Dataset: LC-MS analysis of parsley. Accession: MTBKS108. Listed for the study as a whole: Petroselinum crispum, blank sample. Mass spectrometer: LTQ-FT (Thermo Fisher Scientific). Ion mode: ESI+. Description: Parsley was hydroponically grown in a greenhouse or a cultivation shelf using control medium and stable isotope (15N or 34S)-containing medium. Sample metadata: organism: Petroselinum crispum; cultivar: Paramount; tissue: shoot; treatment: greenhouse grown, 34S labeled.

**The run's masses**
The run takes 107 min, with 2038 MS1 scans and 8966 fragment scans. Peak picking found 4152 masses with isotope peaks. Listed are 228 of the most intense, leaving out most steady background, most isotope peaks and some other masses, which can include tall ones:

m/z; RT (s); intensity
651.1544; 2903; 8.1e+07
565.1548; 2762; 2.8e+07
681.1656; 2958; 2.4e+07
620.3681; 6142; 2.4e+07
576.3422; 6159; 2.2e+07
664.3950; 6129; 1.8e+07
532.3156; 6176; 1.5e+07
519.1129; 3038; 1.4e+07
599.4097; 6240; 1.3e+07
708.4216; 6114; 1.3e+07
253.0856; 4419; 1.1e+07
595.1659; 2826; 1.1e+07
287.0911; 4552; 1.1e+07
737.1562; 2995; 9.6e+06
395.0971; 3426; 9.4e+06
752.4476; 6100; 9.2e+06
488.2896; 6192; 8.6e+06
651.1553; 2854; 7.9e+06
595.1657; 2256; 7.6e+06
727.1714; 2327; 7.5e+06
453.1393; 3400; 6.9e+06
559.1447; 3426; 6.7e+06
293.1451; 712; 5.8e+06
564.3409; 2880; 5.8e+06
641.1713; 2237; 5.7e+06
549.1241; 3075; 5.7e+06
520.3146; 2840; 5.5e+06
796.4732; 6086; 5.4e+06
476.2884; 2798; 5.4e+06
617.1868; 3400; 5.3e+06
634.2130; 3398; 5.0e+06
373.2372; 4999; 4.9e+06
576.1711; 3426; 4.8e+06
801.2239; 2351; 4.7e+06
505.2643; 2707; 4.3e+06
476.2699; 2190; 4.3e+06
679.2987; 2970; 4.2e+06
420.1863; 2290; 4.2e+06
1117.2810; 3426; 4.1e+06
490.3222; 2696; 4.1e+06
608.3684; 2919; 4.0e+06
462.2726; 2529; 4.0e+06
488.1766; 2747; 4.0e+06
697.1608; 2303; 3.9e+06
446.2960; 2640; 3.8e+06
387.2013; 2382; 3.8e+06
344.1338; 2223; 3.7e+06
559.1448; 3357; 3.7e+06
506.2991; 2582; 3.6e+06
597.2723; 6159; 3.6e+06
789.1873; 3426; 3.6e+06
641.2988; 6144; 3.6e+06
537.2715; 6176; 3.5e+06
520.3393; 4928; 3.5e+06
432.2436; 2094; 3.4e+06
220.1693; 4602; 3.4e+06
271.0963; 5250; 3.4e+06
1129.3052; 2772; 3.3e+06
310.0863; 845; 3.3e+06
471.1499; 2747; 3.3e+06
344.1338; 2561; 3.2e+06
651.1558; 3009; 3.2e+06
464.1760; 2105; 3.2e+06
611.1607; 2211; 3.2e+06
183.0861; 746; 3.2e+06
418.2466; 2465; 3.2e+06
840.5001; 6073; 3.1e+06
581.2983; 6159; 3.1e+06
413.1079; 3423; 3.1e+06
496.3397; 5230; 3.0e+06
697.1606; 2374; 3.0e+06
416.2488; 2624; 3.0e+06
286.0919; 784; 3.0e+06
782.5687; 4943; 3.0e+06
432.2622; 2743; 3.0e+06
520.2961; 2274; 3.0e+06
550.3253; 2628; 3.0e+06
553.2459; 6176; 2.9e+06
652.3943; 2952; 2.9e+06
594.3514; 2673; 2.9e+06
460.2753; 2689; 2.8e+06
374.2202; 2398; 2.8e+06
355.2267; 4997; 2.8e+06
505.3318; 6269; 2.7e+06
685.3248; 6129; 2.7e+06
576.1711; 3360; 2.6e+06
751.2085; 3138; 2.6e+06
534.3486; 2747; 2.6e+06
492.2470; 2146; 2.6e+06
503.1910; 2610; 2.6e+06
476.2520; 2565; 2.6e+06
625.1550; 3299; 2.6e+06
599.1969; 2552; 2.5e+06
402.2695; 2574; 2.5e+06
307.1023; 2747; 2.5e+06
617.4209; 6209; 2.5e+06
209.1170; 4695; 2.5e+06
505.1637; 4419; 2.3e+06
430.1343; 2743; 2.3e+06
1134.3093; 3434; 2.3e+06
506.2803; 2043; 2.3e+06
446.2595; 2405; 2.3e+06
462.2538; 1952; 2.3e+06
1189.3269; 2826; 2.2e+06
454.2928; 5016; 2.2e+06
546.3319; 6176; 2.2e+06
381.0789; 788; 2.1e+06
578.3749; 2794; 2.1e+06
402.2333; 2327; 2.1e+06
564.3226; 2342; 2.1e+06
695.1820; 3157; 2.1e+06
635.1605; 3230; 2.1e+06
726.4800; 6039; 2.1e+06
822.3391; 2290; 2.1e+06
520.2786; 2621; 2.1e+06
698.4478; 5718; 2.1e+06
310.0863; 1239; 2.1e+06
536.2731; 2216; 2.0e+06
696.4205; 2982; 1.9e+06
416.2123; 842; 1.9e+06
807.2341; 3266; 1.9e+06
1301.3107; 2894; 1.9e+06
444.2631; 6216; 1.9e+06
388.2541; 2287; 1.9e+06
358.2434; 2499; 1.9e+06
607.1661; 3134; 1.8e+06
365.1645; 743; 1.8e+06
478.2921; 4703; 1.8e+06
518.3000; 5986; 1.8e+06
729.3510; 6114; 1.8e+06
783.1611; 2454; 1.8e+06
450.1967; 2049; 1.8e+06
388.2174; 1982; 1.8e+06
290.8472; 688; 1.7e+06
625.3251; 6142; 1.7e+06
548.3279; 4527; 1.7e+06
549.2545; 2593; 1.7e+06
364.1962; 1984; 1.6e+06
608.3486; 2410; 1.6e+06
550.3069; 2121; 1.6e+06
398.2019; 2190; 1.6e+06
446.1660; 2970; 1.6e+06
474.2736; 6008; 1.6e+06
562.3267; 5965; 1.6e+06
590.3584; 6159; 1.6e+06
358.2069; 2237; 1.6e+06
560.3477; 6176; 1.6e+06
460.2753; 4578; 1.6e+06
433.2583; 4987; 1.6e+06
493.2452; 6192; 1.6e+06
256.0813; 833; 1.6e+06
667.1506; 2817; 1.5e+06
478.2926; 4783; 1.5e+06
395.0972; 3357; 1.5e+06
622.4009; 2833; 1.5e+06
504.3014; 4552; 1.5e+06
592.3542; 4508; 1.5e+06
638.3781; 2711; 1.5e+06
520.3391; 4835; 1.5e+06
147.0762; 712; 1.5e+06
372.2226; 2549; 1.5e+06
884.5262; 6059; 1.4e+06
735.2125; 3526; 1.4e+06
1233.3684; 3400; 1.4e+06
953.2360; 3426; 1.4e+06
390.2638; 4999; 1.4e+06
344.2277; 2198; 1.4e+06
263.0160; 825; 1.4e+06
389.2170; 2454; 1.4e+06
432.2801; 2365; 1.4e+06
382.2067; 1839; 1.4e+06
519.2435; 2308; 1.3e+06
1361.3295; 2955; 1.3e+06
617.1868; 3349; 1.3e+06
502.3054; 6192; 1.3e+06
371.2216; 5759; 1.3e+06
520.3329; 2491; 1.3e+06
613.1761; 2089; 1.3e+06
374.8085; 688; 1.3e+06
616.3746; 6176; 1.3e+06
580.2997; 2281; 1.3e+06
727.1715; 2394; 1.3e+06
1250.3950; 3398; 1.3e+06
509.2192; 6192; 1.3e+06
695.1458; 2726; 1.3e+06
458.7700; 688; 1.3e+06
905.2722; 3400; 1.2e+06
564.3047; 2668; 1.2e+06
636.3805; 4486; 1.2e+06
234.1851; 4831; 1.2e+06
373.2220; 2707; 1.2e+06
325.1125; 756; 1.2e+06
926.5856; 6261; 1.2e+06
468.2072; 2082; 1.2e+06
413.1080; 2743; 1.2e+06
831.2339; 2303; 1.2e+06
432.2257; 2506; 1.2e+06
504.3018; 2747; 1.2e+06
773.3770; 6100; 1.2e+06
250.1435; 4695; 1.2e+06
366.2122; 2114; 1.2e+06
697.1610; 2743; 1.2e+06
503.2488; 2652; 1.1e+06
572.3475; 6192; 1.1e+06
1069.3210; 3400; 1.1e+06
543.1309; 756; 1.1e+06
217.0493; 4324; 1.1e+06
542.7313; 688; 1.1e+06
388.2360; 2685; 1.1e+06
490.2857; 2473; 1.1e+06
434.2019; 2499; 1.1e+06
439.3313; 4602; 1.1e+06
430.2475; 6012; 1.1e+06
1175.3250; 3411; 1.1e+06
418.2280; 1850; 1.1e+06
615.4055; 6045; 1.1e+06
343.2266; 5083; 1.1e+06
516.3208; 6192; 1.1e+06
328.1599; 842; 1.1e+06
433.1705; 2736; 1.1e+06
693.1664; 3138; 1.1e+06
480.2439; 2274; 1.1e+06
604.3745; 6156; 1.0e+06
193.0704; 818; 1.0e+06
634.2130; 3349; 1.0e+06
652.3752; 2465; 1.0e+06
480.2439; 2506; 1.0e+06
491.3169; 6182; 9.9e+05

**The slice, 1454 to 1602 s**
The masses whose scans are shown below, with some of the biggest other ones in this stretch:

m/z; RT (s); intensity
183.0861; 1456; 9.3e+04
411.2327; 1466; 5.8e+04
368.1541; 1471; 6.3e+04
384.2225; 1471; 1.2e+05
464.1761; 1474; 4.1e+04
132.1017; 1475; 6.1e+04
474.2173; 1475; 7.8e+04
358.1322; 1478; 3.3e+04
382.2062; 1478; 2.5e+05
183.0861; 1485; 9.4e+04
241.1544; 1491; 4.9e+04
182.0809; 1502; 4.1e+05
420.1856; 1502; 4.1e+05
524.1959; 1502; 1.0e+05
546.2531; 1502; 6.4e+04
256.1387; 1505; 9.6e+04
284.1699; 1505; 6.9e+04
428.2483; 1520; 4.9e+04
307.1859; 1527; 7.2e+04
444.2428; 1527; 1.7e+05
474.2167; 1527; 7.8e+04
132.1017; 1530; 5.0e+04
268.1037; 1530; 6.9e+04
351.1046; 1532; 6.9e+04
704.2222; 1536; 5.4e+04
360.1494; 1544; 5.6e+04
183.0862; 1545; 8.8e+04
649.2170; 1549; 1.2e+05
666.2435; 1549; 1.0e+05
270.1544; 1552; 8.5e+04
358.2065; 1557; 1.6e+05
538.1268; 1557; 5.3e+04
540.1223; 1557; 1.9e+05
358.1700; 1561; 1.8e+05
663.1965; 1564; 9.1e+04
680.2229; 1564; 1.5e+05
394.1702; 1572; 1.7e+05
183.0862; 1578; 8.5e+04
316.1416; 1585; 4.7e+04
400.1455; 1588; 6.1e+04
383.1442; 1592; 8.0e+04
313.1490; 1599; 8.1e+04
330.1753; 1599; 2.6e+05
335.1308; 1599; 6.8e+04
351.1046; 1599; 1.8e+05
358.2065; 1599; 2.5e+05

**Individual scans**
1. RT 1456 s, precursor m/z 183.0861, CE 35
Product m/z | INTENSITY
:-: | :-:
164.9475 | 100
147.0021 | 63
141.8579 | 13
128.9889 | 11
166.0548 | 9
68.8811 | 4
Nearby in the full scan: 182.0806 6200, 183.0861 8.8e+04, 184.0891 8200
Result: Best ion formula, uncertain: C6H15O6+. Some main peaks are unassigned, so the spectrum may be mixed.

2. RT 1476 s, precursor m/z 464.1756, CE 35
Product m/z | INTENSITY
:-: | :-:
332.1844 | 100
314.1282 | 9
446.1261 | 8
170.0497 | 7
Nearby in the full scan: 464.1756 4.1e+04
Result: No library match. No confident formula.

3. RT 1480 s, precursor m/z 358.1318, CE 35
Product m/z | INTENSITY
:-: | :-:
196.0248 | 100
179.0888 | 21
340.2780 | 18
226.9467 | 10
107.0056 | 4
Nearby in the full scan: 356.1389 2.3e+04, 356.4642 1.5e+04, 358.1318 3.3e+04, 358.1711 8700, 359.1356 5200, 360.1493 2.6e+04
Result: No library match. Candidate ion formulas, none certain: C16H24NO6S+ 0.13.

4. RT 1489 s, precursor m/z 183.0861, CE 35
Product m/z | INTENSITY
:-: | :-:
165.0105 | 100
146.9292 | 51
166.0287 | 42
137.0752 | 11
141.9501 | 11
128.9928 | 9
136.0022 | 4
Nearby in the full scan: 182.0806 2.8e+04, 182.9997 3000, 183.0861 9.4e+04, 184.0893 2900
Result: Best ion formula, uncertain: C6H15O6+. Some main peaks are unassigned, so the spectrum may be mixed.

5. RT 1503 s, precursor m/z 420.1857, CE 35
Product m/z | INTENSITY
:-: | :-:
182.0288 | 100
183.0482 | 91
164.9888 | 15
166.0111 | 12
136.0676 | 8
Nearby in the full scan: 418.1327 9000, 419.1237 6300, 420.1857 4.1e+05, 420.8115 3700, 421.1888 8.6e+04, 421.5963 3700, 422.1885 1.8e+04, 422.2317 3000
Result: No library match. No confident formula.

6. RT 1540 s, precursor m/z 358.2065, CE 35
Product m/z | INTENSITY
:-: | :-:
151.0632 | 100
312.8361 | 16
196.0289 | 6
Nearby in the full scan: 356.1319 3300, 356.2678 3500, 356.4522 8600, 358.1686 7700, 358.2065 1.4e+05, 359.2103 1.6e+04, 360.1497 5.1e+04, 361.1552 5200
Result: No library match. Candidate ion formulas, none certain: C14H32NO9+ 0.17.

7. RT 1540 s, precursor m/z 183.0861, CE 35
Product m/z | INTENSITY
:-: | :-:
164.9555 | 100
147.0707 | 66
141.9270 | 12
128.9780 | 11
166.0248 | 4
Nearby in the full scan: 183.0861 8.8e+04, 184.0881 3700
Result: Best ion formula, uncertain: C6H15O6+. This scan alone may not settle the call. Some main peaks are unassigned, so the spectrum may be mixed.

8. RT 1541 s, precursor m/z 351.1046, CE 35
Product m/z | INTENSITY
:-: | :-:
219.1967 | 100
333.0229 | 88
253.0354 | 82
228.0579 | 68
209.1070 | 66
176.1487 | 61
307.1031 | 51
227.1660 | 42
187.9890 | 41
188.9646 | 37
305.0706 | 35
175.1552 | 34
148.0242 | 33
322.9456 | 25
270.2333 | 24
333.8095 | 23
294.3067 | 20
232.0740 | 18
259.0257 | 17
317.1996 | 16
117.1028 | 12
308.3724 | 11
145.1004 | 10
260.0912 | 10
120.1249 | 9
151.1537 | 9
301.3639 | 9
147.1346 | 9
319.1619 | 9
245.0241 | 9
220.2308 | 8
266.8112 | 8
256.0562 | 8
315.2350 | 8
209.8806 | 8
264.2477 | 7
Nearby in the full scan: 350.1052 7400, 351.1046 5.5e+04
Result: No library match. No confident formula. Losses from the precursor: C8H13NO5 to 148.0242.

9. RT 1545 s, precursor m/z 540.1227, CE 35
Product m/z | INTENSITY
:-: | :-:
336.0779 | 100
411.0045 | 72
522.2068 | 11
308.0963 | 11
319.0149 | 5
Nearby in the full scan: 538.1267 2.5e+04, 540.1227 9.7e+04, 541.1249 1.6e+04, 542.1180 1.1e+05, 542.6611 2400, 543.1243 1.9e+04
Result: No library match. Candidate ion formulas, none certain: C30H23NO7P+ 0.17.

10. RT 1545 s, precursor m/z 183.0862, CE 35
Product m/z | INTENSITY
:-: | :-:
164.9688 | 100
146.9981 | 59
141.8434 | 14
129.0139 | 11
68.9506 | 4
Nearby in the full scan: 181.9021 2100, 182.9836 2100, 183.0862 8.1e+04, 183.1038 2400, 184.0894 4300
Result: Best ion formula, uncertain: C6H15O6+. Some main peaks are unassigned, so the spectrum may be mixed.

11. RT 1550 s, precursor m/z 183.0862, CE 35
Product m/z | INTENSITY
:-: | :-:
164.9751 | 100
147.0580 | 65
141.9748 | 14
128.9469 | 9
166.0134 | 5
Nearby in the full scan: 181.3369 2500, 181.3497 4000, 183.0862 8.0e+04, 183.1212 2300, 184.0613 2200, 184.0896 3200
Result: Best ion formula, uncertain: C6H15O6+. Some main peaks are unassigned, so the spectrum may be mixed.

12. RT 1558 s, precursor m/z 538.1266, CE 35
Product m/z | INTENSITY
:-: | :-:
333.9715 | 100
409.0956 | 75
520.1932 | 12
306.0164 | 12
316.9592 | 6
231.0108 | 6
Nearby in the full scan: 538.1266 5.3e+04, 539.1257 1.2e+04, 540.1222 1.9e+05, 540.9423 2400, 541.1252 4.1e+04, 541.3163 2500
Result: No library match. No confident formula.

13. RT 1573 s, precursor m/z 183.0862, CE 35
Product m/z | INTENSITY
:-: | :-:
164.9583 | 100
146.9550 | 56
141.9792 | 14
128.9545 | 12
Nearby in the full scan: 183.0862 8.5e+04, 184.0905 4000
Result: Best ion formula, uncertain: C6H15O6+. This scan alone may not settle the call. Some main peaks are unassigned, so the spectrum may be mixed.

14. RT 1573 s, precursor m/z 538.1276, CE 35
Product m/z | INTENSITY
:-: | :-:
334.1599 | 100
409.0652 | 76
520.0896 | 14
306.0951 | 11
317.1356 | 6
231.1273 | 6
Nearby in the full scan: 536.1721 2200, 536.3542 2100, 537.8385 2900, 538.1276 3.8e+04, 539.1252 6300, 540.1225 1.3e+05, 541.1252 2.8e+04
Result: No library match. Candidate ion formulas, none certain: C24H23F3N3O6S+ 0.41.

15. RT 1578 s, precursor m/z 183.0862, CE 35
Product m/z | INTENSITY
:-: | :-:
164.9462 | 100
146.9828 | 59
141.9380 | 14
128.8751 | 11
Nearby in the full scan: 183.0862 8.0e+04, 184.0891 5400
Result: Best ion formula, uncertain: C6H15O6+. Some main peaks are unassigned, so the spectrum may be mixed.

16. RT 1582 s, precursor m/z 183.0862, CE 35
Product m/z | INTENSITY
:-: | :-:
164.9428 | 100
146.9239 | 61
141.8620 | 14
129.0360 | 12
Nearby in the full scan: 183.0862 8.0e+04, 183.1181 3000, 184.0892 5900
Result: Best ion formula, uncertain: C6H15O6+. This scan alone may not settle the call. Some main peaks are unassigned, so the spectrum may be mixed.

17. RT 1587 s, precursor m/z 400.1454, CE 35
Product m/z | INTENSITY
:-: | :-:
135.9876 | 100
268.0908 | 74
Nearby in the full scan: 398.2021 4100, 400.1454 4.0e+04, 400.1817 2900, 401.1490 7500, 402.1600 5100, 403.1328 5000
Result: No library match. No confident formula.

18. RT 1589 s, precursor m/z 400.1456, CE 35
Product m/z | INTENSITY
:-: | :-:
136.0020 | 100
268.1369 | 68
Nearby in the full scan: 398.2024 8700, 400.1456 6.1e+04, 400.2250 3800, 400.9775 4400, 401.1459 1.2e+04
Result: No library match. No confident formula.

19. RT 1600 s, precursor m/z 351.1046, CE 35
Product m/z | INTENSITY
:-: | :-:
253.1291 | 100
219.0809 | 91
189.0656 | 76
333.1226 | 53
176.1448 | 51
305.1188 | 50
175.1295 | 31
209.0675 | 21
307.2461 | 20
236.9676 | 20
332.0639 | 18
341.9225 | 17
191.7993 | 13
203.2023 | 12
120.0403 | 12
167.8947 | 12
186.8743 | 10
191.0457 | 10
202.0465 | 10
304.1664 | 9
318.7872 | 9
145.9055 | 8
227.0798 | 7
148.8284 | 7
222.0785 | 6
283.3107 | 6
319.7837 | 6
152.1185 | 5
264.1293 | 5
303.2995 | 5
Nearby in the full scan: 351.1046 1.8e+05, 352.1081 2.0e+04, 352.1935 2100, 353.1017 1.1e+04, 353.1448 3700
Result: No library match. No confident formula. Losses from the precursor: H3PO4 to 253.1291.

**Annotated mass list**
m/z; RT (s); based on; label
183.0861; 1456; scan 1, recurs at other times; tentatively C6H15O6+ (the spectrum may be mixed) (perhaps background, or a peak's tail)
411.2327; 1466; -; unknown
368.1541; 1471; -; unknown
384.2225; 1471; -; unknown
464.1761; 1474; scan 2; unknown
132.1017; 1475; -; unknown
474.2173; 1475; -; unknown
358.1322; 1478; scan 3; unknown
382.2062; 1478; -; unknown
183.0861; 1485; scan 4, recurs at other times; tentatively C6H15O6+ (the spectrum may be mixed) (perhaps background, or a peak's tail)
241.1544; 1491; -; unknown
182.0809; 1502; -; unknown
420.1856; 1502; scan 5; unknown
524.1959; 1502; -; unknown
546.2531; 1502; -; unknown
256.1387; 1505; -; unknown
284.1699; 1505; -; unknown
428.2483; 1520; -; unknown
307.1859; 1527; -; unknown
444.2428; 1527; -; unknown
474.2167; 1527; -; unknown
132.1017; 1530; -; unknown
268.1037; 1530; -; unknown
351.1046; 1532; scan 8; unknown
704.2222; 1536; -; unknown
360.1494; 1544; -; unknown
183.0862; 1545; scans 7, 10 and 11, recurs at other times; tentatively C6H15O6+ (the spectrum may be mixed) (perhaps background, or a peak's tail)
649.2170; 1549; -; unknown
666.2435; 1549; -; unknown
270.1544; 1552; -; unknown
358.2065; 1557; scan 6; unknown
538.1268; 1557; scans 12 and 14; unknown
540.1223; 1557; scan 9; unknown
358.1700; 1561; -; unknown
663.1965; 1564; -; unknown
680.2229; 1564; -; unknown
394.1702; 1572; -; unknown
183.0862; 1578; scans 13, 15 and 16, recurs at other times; tentatively C6H15O6+ (the spectrum may be mixed) (perhaps background, or a peak's tail)
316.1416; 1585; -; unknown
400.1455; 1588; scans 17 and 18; unknown
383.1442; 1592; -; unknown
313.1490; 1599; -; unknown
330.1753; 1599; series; likely an ethoxylated polymer, one of a series with steps of C2H4O
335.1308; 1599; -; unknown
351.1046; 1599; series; likely an ethoxylated polymer, one of a series with steps of C2H4O
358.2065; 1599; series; likely an ethoxylated polymer, one of a series with steps of C2H4O